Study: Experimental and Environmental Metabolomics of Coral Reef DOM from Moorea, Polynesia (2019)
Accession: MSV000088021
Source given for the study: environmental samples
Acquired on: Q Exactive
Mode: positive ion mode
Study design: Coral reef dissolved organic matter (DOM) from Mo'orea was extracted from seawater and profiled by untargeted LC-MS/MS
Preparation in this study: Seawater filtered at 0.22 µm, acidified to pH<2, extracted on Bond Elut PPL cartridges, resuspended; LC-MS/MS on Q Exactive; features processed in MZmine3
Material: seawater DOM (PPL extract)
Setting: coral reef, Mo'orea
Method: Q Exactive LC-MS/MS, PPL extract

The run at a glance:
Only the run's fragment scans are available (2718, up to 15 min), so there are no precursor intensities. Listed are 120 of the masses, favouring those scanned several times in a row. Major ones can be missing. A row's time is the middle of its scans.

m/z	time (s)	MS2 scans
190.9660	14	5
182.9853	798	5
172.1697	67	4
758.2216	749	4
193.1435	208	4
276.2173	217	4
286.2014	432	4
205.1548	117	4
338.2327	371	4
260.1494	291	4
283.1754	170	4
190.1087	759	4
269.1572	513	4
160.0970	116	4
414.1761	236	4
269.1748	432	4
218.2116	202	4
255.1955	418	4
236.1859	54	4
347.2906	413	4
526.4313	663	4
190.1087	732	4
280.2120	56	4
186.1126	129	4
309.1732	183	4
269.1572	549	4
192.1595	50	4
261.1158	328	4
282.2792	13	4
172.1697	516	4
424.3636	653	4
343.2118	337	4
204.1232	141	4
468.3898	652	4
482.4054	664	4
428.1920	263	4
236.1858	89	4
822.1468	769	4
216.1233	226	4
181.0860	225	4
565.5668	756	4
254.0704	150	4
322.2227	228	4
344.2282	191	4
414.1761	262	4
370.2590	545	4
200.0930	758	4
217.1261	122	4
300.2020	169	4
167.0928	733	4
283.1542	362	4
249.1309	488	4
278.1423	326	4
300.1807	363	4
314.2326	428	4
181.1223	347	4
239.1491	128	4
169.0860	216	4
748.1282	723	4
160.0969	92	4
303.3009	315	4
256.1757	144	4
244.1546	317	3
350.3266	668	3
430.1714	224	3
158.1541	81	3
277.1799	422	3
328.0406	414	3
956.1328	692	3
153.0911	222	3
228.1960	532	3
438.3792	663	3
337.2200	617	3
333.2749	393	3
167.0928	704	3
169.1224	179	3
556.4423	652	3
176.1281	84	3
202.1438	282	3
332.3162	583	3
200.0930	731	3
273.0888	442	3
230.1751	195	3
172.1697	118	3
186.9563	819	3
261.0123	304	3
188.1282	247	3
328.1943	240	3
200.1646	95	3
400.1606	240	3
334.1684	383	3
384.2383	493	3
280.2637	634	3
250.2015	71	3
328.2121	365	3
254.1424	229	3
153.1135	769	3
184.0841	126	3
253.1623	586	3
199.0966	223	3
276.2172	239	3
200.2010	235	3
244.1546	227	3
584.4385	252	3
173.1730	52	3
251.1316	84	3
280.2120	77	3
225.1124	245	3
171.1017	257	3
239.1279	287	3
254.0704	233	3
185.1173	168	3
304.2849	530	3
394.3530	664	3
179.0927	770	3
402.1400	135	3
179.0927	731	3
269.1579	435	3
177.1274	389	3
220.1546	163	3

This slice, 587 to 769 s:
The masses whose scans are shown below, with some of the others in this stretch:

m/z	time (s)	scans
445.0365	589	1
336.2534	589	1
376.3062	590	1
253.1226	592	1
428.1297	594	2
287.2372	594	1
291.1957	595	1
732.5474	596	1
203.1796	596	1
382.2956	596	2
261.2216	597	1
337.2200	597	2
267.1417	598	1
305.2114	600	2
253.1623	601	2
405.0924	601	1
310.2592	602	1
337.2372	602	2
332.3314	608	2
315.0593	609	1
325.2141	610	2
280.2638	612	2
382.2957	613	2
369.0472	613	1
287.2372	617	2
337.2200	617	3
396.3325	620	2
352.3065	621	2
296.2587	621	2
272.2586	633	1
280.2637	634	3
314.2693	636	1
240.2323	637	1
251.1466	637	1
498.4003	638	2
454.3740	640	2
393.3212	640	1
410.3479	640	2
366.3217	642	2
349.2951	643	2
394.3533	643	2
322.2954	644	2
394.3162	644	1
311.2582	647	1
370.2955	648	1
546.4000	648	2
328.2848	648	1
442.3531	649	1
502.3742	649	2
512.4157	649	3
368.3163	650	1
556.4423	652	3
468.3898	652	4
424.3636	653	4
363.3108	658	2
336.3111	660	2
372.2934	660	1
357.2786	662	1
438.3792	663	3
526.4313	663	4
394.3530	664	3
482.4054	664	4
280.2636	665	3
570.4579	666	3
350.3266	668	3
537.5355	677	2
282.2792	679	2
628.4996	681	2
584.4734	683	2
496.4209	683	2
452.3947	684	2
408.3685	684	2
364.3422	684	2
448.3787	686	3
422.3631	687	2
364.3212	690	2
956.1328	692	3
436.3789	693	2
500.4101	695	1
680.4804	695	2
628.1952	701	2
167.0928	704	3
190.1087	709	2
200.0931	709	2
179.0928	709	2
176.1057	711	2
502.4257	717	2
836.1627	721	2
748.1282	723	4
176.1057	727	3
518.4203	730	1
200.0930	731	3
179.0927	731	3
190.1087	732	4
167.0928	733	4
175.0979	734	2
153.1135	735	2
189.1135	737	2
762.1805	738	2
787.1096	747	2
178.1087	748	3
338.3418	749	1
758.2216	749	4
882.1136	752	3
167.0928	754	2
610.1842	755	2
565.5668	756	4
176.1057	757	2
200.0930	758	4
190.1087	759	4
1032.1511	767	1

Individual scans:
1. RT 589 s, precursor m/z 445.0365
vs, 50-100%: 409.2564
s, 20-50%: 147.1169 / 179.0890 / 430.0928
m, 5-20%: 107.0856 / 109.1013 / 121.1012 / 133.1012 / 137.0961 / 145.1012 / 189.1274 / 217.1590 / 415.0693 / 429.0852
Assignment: Small ions: 147.1169 C11H15+, 145.1012 C11H13+, 137.0961 C9H13O+, 133.1012 C10H13+, 109.1013 C8H13+, 107.0856 C8H11+.

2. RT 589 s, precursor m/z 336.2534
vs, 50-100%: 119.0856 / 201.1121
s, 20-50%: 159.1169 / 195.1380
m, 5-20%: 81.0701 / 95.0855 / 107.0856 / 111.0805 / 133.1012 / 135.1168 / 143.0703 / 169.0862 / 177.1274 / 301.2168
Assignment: Best ion formula, uncertain: C20H34NO3+. (p = 0.81).
Peak assignments:
  m/z 81.0701 C6H9+
  m/z 95.0855 C7H11+
  m/z 107.0856 C8H11+
  m/z 111.0805 C7H11O+
  m/z 119.0856 C9H11+
  m/z 133.1012 C10H13+
  m/z 135.1168 C10H15+
  m/z 143.0703 C7H11O3+
  m/z 159.1169 C12H15+
  m/z 169.0862 C9H13O3+
  m/z 177.1274 C12H17O+
  m/z 195.1380 C12H19O2+
  m/z 301.2168 C20H29O2+ loss of H2O + NH3

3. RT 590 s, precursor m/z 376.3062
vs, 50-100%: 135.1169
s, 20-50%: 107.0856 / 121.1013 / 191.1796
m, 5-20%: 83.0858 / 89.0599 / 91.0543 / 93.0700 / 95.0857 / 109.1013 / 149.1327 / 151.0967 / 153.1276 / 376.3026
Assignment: Ion C20H42NO5+, likely [M+NH4]+ of C20H38O5; structure open. (p = 0.88).
Peak assignments:
  m/z 83.0858 C6H11+
  m/z 91.0543 C7H7+
  m/z 93.0700 C7H9+
  m/z 95.0857 C7H11+
  m/z 107.0856 C8H11+
  m/z 109.1013 C8H13+
  m/z 135.1169 C10H15+
  m/z 149.1327 C11H17+
  m/z 151.0967 C6H15O4+
  m/z 153.1276 C10H17O+
  m/z 191.1796 C14H23+
  m/z 376.3026 C20H42NO5+ precursor

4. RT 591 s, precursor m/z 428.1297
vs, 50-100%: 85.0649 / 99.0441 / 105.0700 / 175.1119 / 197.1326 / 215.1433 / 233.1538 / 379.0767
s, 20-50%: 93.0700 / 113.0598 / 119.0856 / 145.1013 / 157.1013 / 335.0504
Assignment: Candidate ion formulas, none certain: C17H22N3O10+, score 0.77. The first would be C17H21N3O10 as [M+H]+. Under C17H22N3O10+: peaks explained: 379.0767 C16H15N2O9+, 335.0504 C14H11N2O8+, 233.1538 C15H21O2+, 215.1433 C15H19O+, 197.1326 C15H17+, 175.1119 C12H15O+, 157.1013 C12H13+, 145.1013 C11H13+, 119.0856 C9H11+, 113.0598 C6H9O2+, 105.0700 C8H9+, 99.0441 C5H7O2+, 93.0700 C7H9+, 85.0649 C5H9O+.

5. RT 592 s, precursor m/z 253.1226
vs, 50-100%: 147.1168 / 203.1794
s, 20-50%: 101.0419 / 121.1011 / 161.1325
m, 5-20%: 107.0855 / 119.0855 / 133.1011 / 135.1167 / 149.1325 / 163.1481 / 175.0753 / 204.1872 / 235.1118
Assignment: Ion C17H17O2+, likely [M+H]+ of C17H16O2; structure open.

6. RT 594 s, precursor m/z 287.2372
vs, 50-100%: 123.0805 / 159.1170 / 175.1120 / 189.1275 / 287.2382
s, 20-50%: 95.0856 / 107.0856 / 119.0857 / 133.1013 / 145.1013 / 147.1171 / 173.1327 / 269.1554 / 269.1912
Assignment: The ion is C20H31O+. (p = 0.99).
Peak assignments:
  m/z 95.0856 C7H11+
  m/z 107.0856 C8H11+
  m/z 119.0857 C9H11+
  m/z 133.1013 C10H13+
  m/z 145.1013 C11H13+
  m/z 147.1171 C11H15+
  m/z 159.1170 C12H15+
  m/z 173.1327 C13H17+
  m/z 175.1120 C12H15O+
  m/z 189.1275 C13H17O+ loss of C7H14
  m/z 287.2382 C20H31O+ precursor

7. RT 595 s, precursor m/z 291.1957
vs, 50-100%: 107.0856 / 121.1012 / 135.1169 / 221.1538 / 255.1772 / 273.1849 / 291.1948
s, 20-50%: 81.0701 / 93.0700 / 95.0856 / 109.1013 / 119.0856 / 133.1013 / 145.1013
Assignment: The ion is C18H27O3+. (p = 0.99).
Chance of each structure for C18H26O3 [M+H]+:
  19% 15,16-bisnor-13-oxo-8(17),11Elabdadien-19-oic acid, C=C1CCC2C(C)(C(=O)O)CCCC2(C)C1C=CC(C)=O
  3% CC(C=O)=CCCC(C)CC=CC=CC1CC(=O)OC1C
  78% none of these
Peak assignments:
  m/z 81.0701 C6H9+
  m/z 93.0700 C7H9+
  m/z 95.0856 C7H11+
  m/z 107.0856 C8H11+
  m/z 109.1013 C8H13+
  m/z 119.0856 C9H11+
  m/z 133.1013 C10H13+
  m/z 135.1169 C10H15+
  m/z 145.1013 C11H13+
  m/z 221.1538 C14H21O2+ loss of C4H6O
  m/z 273.1849 C18H25O2+ loss of H2O
  m/z 291.1948 C18H27O3+ precursor

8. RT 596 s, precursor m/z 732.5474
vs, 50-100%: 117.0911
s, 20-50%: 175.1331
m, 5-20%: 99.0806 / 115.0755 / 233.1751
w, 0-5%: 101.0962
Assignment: [M+NH4]+ of C36H74O13, probably PPG (12), CC(O)COC(C)COC(C)COC(C)COC(C)COC(C)COC(C)COC(C)COC(C)COC(C)COC(C)COC(C)CO. (p = 0.89). Class: Organooxygen compounds.
Chance of each structure for C36H74O13 [M+NH4]+:
  89% PPG (12), CC(O)COC(C)COC(C)COC(C)COC(C)COC(C)COC(C)COC(C)COC(C)COC(C)COC(C)COC(C)CO
  11% none of these
Peak assignments:
  m/z 99.0806 C6H11O+
  m/z 101.0962 C6H13O+
  m/z 115.0755 C6H11O2+
  m/z 117.0911 C6H13O2+
  m/z 175.1331 C9H19O3+
  m/z 233.1751 C12H25O4+

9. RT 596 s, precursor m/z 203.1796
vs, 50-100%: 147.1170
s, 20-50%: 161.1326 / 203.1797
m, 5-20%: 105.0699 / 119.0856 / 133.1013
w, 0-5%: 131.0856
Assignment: The ion is C15H23+. (p = 1.00).
Peak assignments:
  m/z 105.0699 C8H9+ loss of C7H14
  m/z 119.0856 C9H11+ loss of C6H12
  m/z 131.0856 C10H11+ loss of C5H12
  m/z 133.1013 C10H13+ loss of C5H10
  m/z 147.1170 C11H15+ loss of C4H8
  m/z 161.1326 C12H17+ loss of C3H6
  m/z 203.1797 C15H23+ precursor

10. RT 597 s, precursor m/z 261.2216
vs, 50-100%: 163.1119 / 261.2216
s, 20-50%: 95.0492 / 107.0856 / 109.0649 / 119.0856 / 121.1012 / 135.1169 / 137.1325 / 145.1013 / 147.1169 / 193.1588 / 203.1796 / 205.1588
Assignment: The ion is C18H29O+. (p = 1.00). Class: Fatty Acyls.
Peak assignments:
  m/z 95.0492 C6H7O+
  m/z 107.0856 C8H11+
  m/z 109.0649 C7H9O+
  m/z 119.0856 C9H11+
  m/z 135.1169 C10H15+
  m/z 137.1325 C10H17+
  m/z 145.1013 C11H13+
  m/z 147.1169 C11H15+
  m/z 163.1119 C11H15O+ loss of C7H14
  m/z 193.1588 C13H21O+ loss of C5H8
  m/z 203.1796 C15H23+ loss of C3H6O
  m/z 205.1588 C14H21O+ loss of C4H8
  m/z 261.2216 C18H29O+ precursor

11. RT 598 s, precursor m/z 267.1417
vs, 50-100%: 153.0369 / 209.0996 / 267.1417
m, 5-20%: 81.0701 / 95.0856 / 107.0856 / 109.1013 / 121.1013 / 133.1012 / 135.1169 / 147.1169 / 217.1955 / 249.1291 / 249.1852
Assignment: Best ion formula, uncertain: C15H23O2S+. (p = 0.51).
Peak assignments:
  m/z 81.0701 C6H9+
  m/z 95.0856 C7H11+
  m/z 107.0856 C8H11+
  m/z 109.1013 C8H13+
  m/z 133.1012 C10H13+
  m/z 135.1169 C10H15+
  m/z 147.1169 C11H15+
  m/z 153.0369 C8H9OS+
  m/z 209.0996 C12H17OS+ loss of C3H6O
  m/z 267.1417 C15H23O2S+ precursor

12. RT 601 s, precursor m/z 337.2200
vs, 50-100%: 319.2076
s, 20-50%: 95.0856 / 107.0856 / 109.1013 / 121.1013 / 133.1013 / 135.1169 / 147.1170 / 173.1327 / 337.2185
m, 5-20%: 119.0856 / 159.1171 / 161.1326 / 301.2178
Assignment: Best ion formula, uncertain: C20H33O2S+. (p = 0.56).
Peak assignments:
  m/z 95.0856 C7H11+
  m/z 107.0856 C8H11+
  m/z 109.1013 C8H13+
  m/z 119.0856 C9H11+
  m/z 133.1013 C10H13+
  m/z 135.1169 C10H15+
  m/z 147.1170 C11H15+
  m/z 159.1171 C12H15+
  m/z 161.1326 C12H17+
  m/z 173.1327 C13H17+
  m/z 337.2185 C20H33O2S+ precursor

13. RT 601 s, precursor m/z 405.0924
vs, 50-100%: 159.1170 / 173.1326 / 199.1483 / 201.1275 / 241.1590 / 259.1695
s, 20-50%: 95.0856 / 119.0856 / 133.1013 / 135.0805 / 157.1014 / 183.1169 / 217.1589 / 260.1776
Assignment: Small ions: 173.1326 C13H17+, 159.1170 C12H15+, 157.1014 C12H13+, 135.0805 C9H11O+, 133.1013 C10H13+, 119.0856 C9H11+, 95.0856 C7H11+. Candidate ion formulas, none certain: C18H22BrN4O2+, score 0.45.

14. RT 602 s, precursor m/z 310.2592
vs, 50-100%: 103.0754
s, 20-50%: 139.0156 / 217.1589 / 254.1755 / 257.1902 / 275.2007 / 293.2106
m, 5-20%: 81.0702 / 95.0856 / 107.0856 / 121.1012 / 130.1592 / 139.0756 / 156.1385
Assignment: Small ions: 130.1592 C8H20N+, 107.0856 C8H11+, 103.0754 C5H11O2+, 95.0856 C7H11+, 81.0702 C6H9+.

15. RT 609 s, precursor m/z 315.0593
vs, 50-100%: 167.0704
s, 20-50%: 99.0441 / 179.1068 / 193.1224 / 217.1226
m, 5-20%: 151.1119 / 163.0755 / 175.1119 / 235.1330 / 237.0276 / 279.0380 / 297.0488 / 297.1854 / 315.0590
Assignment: Best ion formula, uncertain: C14H20BrO3+. (p = 0.64).
Chance of each structure for C14H19BrO3 [M+H]+:
  32% C=C1CC(O)C(Br)C(C)(C)C12CCC(=O)C1OC12
  68% none of these
Peak assignments:
  m/z 99.0441 C5H7O2+
  m/z 151.1119 C10H15O+
  m/z 163.0755 C10H11O2+
  m/z 167.0704 C9H11O3+
  m/z 175.1119 C12H15O+
  m/z 179.1068 C11H15O2+
  m/z 193.1224 C12H17O2+
  m/z 217.1226 C14H17O2+
  m/z 235.1330 C14H19O3+ loss of HBr
  m/z 237.0276 C12H14Br+ loss of C2H6O3
  m/z 279.0380 C14H16BrO+ loss of 2 H2O
  m/z 297.0488 C14H18BrO2+ loss of H2O
  m/z 315.0590 C14H20BrO3+ precursor

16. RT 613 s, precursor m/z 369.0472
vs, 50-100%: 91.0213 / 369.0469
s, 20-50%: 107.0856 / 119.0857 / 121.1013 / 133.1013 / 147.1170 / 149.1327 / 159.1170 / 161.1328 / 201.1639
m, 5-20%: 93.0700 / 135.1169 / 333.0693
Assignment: Small ions: 161.1328 C12H17+, 159.1170 C12H15+, 149.1327 C11H17+, 147.1170 C11H15+, 135.1169 C10H15+, 133.1013 C10H13+, 119.0857 C9H11+, 107.0856 C8H11+, 93.0700 C7H9+. Candidate ion formulas, none certain: C18H19Cl2O2S+, score 0.34.

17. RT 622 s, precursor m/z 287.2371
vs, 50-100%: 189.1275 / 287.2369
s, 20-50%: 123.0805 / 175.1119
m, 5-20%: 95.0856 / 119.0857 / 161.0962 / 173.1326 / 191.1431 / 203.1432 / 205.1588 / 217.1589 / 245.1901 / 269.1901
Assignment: The ion is C20H31O+. (p = 0.99).
Peak assignments:
  m/z 95.0856 C7H11+
  m/z 119.0857 C9H11+
  m/z 161.0962 C11H13O+
  m/z 173.1326 C13H17+
  m/z 175.1119 C12H15O+
  m/z 189.1275 C13H17O+ loss of C7H14
  m/z 191.1431 C13H19O+ loss of C7H12
  m/z 203.1432 C14H19O+ loss of C6H12
  m/z 205.1588 C14H21O+ loss of C6H10
  m/z 217.1589 C15H21O+ loss of C5H10
  m/z 245.1901 C17H25O+ loss of C3H6
  m/z 287.2369 C20H31O+ precursor

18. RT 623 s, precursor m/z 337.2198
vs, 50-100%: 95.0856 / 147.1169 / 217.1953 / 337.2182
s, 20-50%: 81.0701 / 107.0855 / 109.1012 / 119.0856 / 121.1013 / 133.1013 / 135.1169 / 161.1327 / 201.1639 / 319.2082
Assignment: Level 4: C20H33O2S+.
Peak assignments:
  m/z 81.0701 C6H9+
  m/z 95.0856 C7H11+
  m/z 107.0855 C8H11+
  m/z 109.1012 C8H13+
  m/z 119.0856 C9H11+
  m/z 133.1013 C10H13+
  m/z 135.1169 C10H15+
  m/z 147.1169 C11H15+
  m/z 161.1327 C12H17+
  m/z 201.1639 C15H21+
  m/z 217.1953 C16H25+
  m/z 319.2082 C20H31OS+ loss of H2O
  m/z 337.2182 C20H33O2S+ precursor

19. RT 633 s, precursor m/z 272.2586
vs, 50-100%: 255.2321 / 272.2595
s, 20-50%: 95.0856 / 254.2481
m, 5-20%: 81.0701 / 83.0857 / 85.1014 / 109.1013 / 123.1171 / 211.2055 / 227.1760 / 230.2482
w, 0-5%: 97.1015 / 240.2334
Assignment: Level 3: C16H33NO2 | [M+H]+ | Myristoyl Ethanolamide or isomer | CCCCCCCCCCCCCC(=O)NCCO Shorthand NAE 14:0. The spectrum does not place double bonds or branches. Compound class: Organic nitrogen compounds > Organonitrogen compounds.
Peak assignments:
  m/z 81.0701 C6H9+
  m/z 83.0857 C6H11+
  m/z 85.1014 C6H13+
  m/z 95.0856 C7H11+
  m/z 97.1015 C7H13+
  m/z 109.1013 C8H13+
  m/z 123.1171 C9H15+
  m/z 211.2055 C14H27O+ loss of C2H7NO
  m/z 254.2481 C16H32NO+ loss of H2O
  m/z 255.2321 C16H31O2+ loss of NH3
  m/z 272.2595 C16H34NO2+ precursor

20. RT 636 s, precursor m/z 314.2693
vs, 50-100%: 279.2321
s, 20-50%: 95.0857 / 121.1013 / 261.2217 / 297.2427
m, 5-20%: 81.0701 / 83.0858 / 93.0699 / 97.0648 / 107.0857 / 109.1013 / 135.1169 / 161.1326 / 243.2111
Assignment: The ion is C18H36NO3+. (p = 1.00).
Peak assignments:
  m/z 81.0701 C6H9+
  m/z 83.0858 C6H11+
  m/z 93.0699 C7H9+
  m/z 95.0857 C7H11+
  m/z 97.0648 C6H9O+
  m/z 107.0857 C8H11+
  m/z 109.1013 C8H13+
  m/z 135.1169 C10H15+
  m/z 161.1326 C12H17+
  m/z 243.2111 C18H27+
  m/z 261.2217 C18H29O+ loss of 2 H2O + NH3
  m/z 279.2321 C18H31O2+ loss of H2O + NH3
  m/z 297.2427 C18H33O3+ loss of NH3

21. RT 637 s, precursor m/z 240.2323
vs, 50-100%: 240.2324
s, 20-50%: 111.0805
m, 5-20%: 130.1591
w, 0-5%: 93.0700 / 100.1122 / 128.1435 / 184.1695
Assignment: The ion is C15H30NO+. (p = 1.00).
Peak assignments:
  m/z 93.0700 C7H9+
  m/z 100.1122 C6H14N+
  m/z 111.0805 C7H11O+
  m/z 128.1435 C8H18N+
  m/z 130.1591 C8H20N+
  m/z 184.1695 C11H22NO+ loss of C4H8
  m/z 240.2324 C15H30NO+ precursor

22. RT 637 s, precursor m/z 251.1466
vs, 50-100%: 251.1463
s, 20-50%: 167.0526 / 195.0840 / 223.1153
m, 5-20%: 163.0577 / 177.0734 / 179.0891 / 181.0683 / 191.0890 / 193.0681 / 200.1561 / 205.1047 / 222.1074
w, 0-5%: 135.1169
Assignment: Best ion formula, uncertain: C15H23OS+. (p = 0.81).
Peak assignments:
  m/z 135.1169 C10H15+
  m/z 163.0577 C10H11S+ loss of C5H12O
  m/z 167.0526 C9H11OS+ loss of C6H12
  m/z 177.0734 C11H13S+ loss of C4H10O
  m/z 179.0891 C11H15S+ loss of C4H8O
  m/z 181.0683 C10H13OS+ loss of C5H10
  m/z 191.0890 C12H15S+ loss of C3H8O
  m/z 193.0681 C11H13OS+ loss of C4H10
  m/z 195.0840 C11H15OS+ loss of C4H8
  m/z 200.1561 C15H20+•
  m/z 205.1047 C13H17S+ loss of C2H6O
  m/z 222.1074 C13H18OS+•
  m/z 223.1153 C13H19OS+ loss of C2H4
  m/z 251.1463 C15H23OS+ precursor

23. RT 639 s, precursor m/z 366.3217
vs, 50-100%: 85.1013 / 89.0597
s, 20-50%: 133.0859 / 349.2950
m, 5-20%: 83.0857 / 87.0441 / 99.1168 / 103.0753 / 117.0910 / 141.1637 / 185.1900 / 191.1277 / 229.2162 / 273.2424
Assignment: Ion C19H44NO5+, likely [M+NH4]+ of C19H40O5; structure open. (p = 0.99). Class: Organooxygen compounds.
Peak assignments:
  m/z 83.0857 C6H11+
  m/z 85.1013 C6H13+
  m/z 87.0441 C4H7O2+
  m/z 99.1168 C7H15+
  m/z 103.0753 C5H11O2+
  m/z 117.0910 C6H13O2+
  m/z 141.1637 C10H21+
  m/z 185.1900 C12H25O+
  m/z 191.1277 C9H19O4+
  m/z 273.2424 C16H33O3+
  m/z 349.2950 C19H41O5+ loss of NH3

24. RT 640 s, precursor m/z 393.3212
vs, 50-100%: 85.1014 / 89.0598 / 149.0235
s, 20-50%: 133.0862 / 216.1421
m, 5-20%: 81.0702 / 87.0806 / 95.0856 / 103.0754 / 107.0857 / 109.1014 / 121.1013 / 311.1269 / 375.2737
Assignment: Ion C21H45O6+, likely [M+H]+ of C21H44O6; structure open. (p = 0.93). Class: Organooxygen compounds.
Peak assignments:
  m/z 81.0702 C6H9+
  m/z 85.1014 C6H13+
  m/z 87.0806 C5H11O+
  m/z 95.0856 C7H11+
  m/z 103.0754 C5H11O2+
  m/z 107.0857 C8H11+
  m/z 109.1014 C8H13+

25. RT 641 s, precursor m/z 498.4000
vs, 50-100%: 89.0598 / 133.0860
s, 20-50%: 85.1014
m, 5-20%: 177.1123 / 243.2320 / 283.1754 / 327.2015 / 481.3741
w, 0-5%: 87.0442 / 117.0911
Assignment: Ion C25H56NO8+, likely [M+NH4]+ of C25H52O8; structure open. (p = 0.97). Class: Organooxygen compounds.
Chance of each structure for C25H52O8 [M+NH4]+:
  53% CCCCCCCCCCCOCCOCCOCCOCCOCCOCCOCCO
  47% none of these
Peak assignments:
  m/z 85.1014 C6H13+
  m/z 87.0442 C4H7O2+
  m/z 89.0598 C4H9O2+
  m/z 117.0911 C6H13O2+
  m/z 133.0860 C6H13O3+
  m/z 177.1123 C8H17O4+
  m/z 243.2320 C15H31O2+
  m/z 283.1754 C12H27O7+
  m/z 327.2015 C14H31O8+
  m/z 481.3741 C25H53O8+ loss of NH3

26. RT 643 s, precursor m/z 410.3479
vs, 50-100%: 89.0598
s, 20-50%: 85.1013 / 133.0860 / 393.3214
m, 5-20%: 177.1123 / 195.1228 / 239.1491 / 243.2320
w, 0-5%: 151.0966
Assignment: Elutes with scan 24, and together they fit one molecule, C21H44O6, as [M+H]+ there and [M+NH4]+ here. [M+NH4]+ of C21H44O6; a weak lead is 2-[2-[2-[2-(2-undecoxyethoxy)ethoxy]ethoxy]ethoxy]ethanol, CCCCCCCCCCCOCCOCCOCCOCCOCCO or something close to it. (p = 0.66). Class: Organooxygen compounds.
Peak assignments:
  m/z 85.1013 C6H13+
  m/z 151.0966 C6H15O4+
  m/z 195.1228 C8H19O5+
  m/z 239.1491 C10H23O6+
  m/z 393.3214 C21H45O6+ loss of NH3

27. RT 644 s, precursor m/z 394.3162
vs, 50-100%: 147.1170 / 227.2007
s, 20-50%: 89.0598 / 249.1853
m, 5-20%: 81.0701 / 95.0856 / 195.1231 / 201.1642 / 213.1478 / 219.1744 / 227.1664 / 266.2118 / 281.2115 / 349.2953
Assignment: Ion C20H44NO6+, likely [M+NH4]+ of C20H40O6; structure open. (p = 0.92). Class: Fatty Acyls.
Chance of each structure for C20H40O6 [M+NH4]+:
  26% 2-[2-[2-(2-hydroxyethoxy)ethoxy]ethoxy]ethyl dodecanoate, CCCCCCCCCCCC(=O)OCCOCCOCCOCCO
  74% none of these
Peak assignments:
  m/z 81.0701 C6H9+
  m/z 89.0598 C4H9O2+
  m/z 95.0856 C7H11+
  m/z 147.1170 C11H15+
  m/z 195.1231 C8H19O5+
  m/z 201.1642 C15H21+
  m/z 213.1478 C12H21O3+
  m/z 281.2115 C17H29O3+
  m/z 349.2953 C19H41O5+ loss of CH3NO

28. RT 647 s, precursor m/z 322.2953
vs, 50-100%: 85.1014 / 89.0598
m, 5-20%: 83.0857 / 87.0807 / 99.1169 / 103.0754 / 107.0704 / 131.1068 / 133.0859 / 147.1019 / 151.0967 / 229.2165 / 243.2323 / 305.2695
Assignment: Ion C17H40NO4+, likely [M+NH4]+ of C17H36O4; structure open. (p = 0.95). Class: Organooxygen compounds.
Chance of each structure for C17H36O4 [M+NH4]+:
  16% CCCCCCCCCCOCCOCCOCC(C)O (in silico)
  84% none of these
Peak assignments:
  m/z 83.0857 C6H11+
  m/z 85.1014 C6H13+
  m/z 87.0807 C5H11O+
  m/z 99.1169 C7H15+
  m/z 103.0754 C5H11O2+
  m/z 107.0704 C4H11O3+
  m/z 131.1068 C7H15O2+
  m/z 147.1019 C7H15O3+
  m/z 151.0967 C6H15O4+
  m/z 229.2165 C14H29O2+
  m/z 243.2323 C15H31O2+
  m/z 305.2695 C17H37O4+ loss of NH3

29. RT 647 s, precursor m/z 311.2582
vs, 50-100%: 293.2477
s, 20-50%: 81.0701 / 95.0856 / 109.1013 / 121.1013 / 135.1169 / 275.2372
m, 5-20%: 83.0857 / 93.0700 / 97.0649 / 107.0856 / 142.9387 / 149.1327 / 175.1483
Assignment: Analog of FA 20:2; mass difference +1.9793, +O -CH2. Formula C19H34O3, [M+H]+. The scaffold is a hypothesis.
Peak assignments:
  m/z 81.0701 C6H9+
  m/z 83.0857 C6H11+
  m/z 93.0700 C7H9+
  m/z 95.0856 C7H11+
  m/z 97.0649 C6H9O+
  m/z 107.0856 C8H11+
  m/z 109.1013 C8H13+
  m/z 135.1169 C10H15+
  m/z 149.1327 C11H17+
  m/z 275.2372 C19H31O+ loss of 2 H2O
  m/z 293.2477 C19H33O2+ loss of H2O

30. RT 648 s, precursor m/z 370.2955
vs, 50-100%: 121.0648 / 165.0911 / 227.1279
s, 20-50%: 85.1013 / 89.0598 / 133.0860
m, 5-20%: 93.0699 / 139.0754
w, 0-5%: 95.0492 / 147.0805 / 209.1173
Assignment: Ion C21H40NO4+, likely [M+NH4]+ of C21H36O4; structure open. (p = 0.99). Class: Phenol ethers.
Chance of each structure for C21H36O4 [M+NH4]+:
  29% CCCCCCC(C)(C)c1ccc(OCCOCCOCCO)cc1
  71% none of these
Peak assignments:
  m/z 85.1013 C6H13+
  m/z 93.0699 C7H9+
  m/z 95.0492 C6H7O+
  m/z 121.0648 C8H9O+
  m/z 139.0754 C8H11O2+
  m/z 147.0805 C10H11O+
  m/z 165.0911 C10H13O2+
  m/z 227.1279 C12H19O4+

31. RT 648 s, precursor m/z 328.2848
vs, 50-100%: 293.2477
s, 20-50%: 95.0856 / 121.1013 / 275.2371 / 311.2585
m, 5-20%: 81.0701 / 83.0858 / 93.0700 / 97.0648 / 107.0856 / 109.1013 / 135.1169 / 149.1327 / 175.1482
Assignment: Comes out with scan 29, and the two masses fit one molecule, C19H34O3, as [M+H]+ there and [M+NH4]+ here. Tentatively the lipid FA 19:2;O (C19H34O3, [M+NH4]+). (p = 0.51).
Peak assignments:
  m/z 81.0701 C6H9+
  m/z 83.0858 C6H11+
  m/z 93.0700 C7H9+
  m/z 95.0856 C7H11+
  m/z 97.0648 C6H9O+
  m/z 107.0856 C8H11+
  m/z 109.1013 C8H13+
  m/z 135.1169 C10H15+
  m/z 149.1327 C11H17+
  m/z 175.1482 C13H19+
  m/z 275.2371 C19H31O+ loss of 2 H2O + NH3
  m/z 293.2477 C19H33O2+ loss of H2O + NH3
  m/z 311.2585 C19H35O3+ loss of NH3

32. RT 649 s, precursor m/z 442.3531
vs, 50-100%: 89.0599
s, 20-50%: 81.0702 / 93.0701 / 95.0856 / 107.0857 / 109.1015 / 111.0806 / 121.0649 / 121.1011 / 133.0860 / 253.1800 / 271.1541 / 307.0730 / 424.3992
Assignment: Ion C25H48NO5+, likely [M+NH4]+ of C25H44O5; structure open. (p = 0.94).
Peak assignments:
  m/z 81.0702 C6H9+
  m/z 93.0701 C7H9+
  m/z 95.0856 C7H11+
  m/z 107.0857 C8H11+
  m/z 109.1015 C8H13+
  m/z 111.0806 C7H11O+
  m/z 121.0649 C8H9O+
  m/z 253.1800 C15H25O3+
  m/z 271.1541 C14H23O5+

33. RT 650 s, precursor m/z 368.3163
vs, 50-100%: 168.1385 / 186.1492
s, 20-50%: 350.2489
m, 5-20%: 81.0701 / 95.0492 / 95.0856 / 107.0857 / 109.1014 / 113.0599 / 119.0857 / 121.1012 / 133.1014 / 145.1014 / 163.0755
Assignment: Ion C22H42NO3+, likely [M+H]+ of C22H41NO3; structure open. (p = 0.90).
Peak assignments:
  m/z 81.0701 C6H9+
  m/z 95.0492 C6H7O+
  m/z 95.0856 C7H11+
  m/z 107.0857 C8H11+
  m/z 109.1014 C8H13+
  m/z 113.0599 C6H9O2+
  m/z 119.0857 C9H11+
  m/z 133.1014 C10H13+
  m/z 145.1014 C11H13+
  m/z 163.0755 C10H11O2+
  m/z 168.1385 C10H18NO+
  m/z 186.1492 C10H20NO2+

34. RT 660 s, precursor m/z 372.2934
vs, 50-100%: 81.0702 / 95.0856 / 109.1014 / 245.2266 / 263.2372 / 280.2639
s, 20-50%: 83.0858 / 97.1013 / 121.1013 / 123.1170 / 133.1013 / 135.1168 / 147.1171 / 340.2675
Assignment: Best ion formula, uncertain: C21H42NO2S+. The call may need more than this one scan. (p = 0.56).
Chance of each structure for C21H41NO2S [M+H]+:
  12% CCCCCCCCCCCCCCCCCC1NC(C(=O)O)CS1 (in silico)
  88% none of these
Peak assignments:
  m/z 81.0702 C6H9+
  m/z 83.0858 C6H11+
  m/z 95.0856 C7H11+
  m/z 97.1013 C7H13+
  m/z 109.1014 C8H13+
  m/z 123.1170 C9H15+
  m/z 133.1013 C10H13+
  m/z 135.1168 C10H15+
  m/z 147.1171 C11H15+
  m/z 245.2266 C18H29+
  m/z 263.2372 C18H31O+
  m/z 280.2639 C18H34NO+ loss of C3H8OS
  m/z 340.2675 C20H38NOS+ loss of CH4O

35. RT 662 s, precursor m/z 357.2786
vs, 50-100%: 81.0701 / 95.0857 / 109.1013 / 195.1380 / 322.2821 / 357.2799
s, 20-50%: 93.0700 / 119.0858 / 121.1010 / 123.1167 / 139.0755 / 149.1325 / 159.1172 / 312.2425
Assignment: The ion is C24H37O2+. (p = 0.99).
Peak assignments:
  m/z 81.0701 C6H9+
  m/z 93.0700 C7H9+
  m/z 95.0857 C7H11+
  m/z 109.1013 C8H13+
  m/z 119.0858 C9H11+
  m/z 123.1167 C9H15+
  m/z 139.0755 C8H11O2+
  m/z 149.1325 C11H17+
  m/z 159.1172 C12H15+
  m/z 195.1380 C12H19O2+
  m/z 357.2799 C24H37O2+ precursor

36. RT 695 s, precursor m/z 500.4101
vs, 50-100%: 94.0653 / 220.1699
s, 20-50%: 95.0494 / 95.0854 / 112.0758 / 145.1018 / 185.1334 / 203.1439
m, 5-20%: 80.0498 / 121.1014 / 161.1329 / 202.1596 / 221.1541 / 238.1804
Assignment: The ion is C32H54NO3+. (p = 0.91).
Peak assignments:
  m/z 80.0498 C5H6N+
  m/z 94.0653 C6H8N+
  m/z 95.0494 C6H7O+
  m/z 95.0854 C7H11+
  m/z 112.0758 C6H10NO+
  m/z 145.1018 C11H13+
  m/z 161.1329 C12H17+
  m/z 185.1334 C14H17+
  m/z 202.1596 C14H20N+
  m/z 203.1439 C14H19O+
  m/z 220.1699 C14H22NO+
  m/z 221.1541 C14H21O2+
  m/z 238.1804 C14H24NO2+

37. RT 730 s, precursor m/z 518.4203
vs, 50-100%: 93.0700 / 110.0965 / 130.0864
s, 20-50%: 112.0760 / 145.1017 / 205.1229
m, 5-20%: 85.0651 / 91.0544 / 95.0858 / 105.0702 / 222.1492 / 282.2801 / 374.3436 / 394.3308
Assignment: The ion is C32H56NO4+. (p = 0.97).
Peak assignments:
  m/z 85.0651 C5H9O+
  m/z 91.0544 C7H7+
  m/z 93.0700 C7H9+
  m/z 95.0858 C7H11+
  m/z 105.0702 C8H9+
  m/z 110.0965 C7H12N+
  m/z 112.0760 C6H10NO+
  m/z 130.0864 C6H12NO2+
  m/z 145.1017 C11H13+
  m/z 205.1229 C13H17O2+
  m/z 222.1492 C13H20NO2+
  m/z 282.2801 C18H36NO+
  m/z 394.3308 C24H44NO3+

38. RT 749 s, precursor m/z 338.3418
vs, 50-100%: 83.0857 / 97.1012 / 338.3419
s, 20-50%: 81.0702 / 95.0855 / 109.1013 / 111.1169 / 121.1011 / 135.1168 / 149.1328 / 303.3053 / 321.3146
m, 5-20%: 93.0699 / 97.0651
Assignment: [M+H]+ of FA 22:1 amide, C22H43NO; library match, given at the level the spectrum supports. Belongs to fatty acid amide.
Peak assignments:
  m/z 81.0702 C6H9+
  m/z 83.0857 C6H11+
  m/z 93.0699 C7H9+
  m/z 95.0855 C7H11+
  m/z 97.0651 C6H9O+
  m/z 97.1012 C7H13+
  m/z 109.1013 C8H13+
  m/z 111.1169 C8H15+
  m/z 135.1168 C10H15+
  m/z 149.1328 C11H17+
  m/z 303.3053 C22H39+ loss of H2O + NH3
  m/z 321.3146 C22H41O+ loss of NH3
  m/z 338.3419 C22H44NO+ precursor

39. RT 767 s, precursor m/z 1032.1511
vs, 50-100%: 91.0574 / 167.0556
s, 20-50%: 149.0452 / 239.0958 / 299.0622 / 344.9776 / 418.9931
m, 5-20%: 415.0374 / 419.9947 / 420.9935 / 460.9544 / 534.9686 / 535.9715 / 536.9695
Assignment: Reads as siloxane background ion. (p = 0.95)

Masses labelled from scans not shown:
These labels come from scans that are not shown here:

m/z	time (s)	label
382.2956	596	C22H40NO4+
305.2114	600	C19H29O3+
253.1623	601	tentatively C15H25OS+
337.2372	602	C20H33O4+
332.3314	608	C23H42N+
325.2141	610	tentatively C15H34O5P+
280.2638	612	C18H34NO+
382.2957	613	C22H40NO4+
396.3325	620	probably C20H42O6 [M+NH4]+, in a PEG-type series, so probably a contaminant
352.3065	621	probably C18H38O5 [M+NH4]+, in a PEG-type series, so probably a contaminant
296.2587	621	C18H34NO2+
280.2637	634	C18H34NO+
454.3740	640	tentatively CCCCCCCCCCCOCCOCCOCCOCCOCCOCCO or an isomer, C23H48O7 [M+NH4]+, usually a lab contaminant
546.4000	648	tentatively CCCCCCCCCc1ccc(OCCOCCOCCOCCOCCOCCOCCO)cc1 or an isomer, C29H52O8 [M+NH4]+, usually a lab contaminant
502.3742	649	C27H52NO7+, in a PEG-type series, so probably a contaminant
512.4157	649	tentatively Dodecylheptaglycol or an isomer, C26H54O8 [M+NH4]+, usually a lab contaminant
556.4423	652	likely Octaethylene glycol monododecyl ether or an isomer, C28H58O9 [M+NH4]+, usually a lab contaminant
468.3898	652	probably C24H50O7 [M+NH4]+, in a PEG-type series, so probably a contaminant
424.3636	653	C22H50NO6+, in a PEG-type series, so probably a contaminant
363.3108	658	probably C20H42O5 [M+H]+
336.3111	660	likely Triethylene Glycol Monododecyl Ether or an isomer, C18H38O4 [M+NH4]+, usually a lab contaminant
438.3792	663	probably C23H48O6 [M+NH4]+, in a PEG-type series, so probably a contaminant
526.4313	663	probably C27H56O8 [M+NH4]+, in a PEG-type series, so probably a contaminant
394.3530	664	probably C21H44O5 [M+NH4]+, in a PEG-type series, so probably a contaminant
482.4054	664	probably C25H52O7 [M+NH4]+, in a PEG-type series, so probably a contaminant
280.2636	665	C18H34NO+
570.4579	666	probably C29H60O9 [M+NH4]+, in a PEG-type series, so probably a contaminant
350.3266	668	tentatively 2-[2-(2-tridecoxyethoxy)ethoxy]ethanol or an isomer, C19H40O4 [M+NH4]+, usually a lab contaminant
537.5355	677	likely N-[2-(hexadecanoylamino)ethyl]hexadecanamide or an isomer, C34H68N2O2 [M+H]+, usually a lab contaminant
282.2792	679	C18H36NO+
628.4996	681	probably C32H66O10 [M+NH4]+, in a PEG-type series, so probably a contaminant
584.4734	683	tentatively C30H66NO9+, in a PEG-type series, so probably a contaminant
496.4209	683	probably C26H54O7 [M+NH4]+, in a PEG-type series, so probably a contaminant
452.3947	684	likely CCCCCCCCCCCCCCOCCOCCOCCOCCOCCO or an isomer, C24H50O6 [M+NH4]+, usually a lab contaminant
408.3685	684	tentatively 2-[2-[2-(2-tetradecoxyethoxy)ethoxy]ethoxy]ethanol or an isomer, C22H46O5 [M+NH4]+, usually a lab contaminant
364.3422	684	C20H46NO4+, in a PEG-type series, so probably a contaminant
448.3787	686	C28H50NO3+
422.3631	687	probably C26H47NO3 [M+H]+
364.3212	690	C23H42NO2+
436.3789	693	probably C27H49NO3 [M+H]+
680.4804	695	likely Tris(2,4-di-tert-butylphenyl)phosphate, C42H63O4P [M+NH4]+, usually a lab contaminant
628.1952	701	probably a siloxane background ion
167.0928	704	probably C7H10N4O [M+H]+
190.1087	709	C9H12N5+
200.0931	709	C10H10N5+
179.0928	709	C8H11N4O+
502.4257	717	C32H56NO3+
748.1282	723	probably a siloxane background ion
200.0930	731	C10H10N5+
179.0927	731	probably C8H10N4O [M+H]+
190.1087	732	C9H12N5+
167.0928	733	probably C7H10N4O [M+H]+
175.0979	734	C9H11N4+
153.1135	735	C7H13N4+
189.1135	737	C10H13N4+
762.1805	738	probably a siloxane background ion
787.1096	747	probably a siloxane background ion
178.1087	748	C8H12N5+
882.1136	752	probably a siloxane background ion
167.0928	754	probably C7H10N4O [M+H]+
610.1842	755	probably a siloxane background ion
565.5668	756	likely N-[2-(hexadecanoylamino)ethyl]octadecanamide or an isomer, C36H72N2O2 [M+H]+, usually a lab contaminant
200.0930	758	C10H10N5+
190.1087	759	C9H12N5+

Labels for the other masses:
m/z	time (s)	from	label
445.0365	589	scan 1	not assigned
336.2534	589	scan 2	tentatively C20H34NO3+
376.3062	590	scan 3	probably C20H38O5 [M+NH4]+
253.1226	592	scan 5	probably C17H16O2 [M+H]+
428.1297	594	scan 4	not assigned
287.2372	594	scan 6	C20H31O+
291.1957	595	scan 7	C18H27O3+
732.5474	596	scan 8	likely PPG (12), C36H74O13 [M+NH4]+, usually a lab contaminant
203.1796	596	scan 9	C15H23+
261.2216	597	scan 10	C18H29O+
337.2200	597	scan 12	tentatively C20H33O2S+
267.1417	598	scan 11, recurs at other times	tentatively C15H23O2S+ (perhaps background, or a peak's tail)
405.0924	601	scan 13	not assigned
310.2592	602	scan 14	not assigned
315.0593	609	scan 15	tentatively C14H20BrO3+
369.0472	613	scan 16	not assigned
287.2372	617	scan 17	C20H31O+
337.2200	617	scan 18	C20H33O2S+
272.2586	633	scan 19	tentatively Myristoyl Ethanolamide or an isomer, C16H33NO2 [M+H]+
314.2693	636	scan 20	C18H36NO3+
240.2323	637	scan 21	C15H30NO+
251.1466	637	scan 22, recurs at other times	tentatively C15H23OS+ (perhaps background, or a peak's tail)
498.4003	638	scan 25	probably C25H52O8 [M+NH4]+, in a PEG-type series, so probably a contaminant
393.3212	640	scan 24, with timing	probably [M+H]+ of the molecule that gives 410.3479 (C21H44O6), usually a lab contaminant
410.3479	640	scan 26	tentatively 2-[2-[2-[2-(2-undecoxyethoxy)ethoxy]ethoxy]ethoxy]ethanol or an isomer, C21H44O6 [M+NH4]+, usually a lab contaminant
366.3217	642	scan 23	probably C19H40O5 [M+NH4]+, in a PEG-type series, so probably a contaminant
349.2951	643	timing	probably [M+H]+ of the molecule that gives 366.3217 (C19H40O5), in a PEG-type series, so probably a contaminant
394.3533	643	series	probably a PEG-type polymer or detergent, in a series 44.026 Da apart in neutral mass
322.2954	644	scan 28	probably C17H36O4 [M+NH4]+, in a PEG-type series, so probably a contaminant
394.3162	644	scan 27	probably C20H40O6 [M+NH4]+
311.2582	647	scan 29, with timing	probably [M+H]+ of the molecule that gives 328.2848 (tentatively FA 19:2;O)
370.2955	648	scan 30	probably C21H36O4 [M+NH4]+, in a PEG-type series, so probably a contaminant
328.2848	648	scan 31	tentatively FA 19:2;O, C19H34O3 [M+NH4]+
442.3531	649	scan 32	probably C25H44O5 [M+NH4]+
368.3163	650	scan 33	probably C22H41NO3 [M+H]+
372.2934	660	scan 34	tentatively C21H42NO2S+
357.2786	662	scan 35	C24H37O2+
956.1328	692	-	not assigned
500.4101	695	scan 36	C32H54NO3+
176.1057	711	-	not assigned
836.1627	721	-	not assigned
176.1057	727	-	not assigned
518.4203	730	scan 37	C32H56NO4+
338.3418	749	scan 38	putatively FA 22:1 amide, C22H43NO [M+H]+, usually a lab contaminant
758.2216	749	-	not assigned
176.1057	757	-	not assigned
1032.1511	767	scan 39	probably a siloxane background ion

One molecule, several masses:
- At 640 s, 2 masses probably come from one molecule, tentatively 2-[2-[2-[2-(2-undecoxyethoxy)ethoxy]ethoxy]ethoxy]ethanol or an isomer (C21H44O6), usually a lab contaminant: 410.3479 [M+NH4]+ and 393.3212 [M+H]+.
- At 642 s, 2 masses probably come from one molecule, C19H40O5, in a PEG-type series, so probably a contaminant: 366.3217 [M+NH4]+ and 349.2951 [M+H]+.
- At 648 s, 2 masses probably come from one molecule, tentatively FA 19:2;O (C19H34O3): 328.2848 [M+NH4]+ and 311.2582 [M+H]+.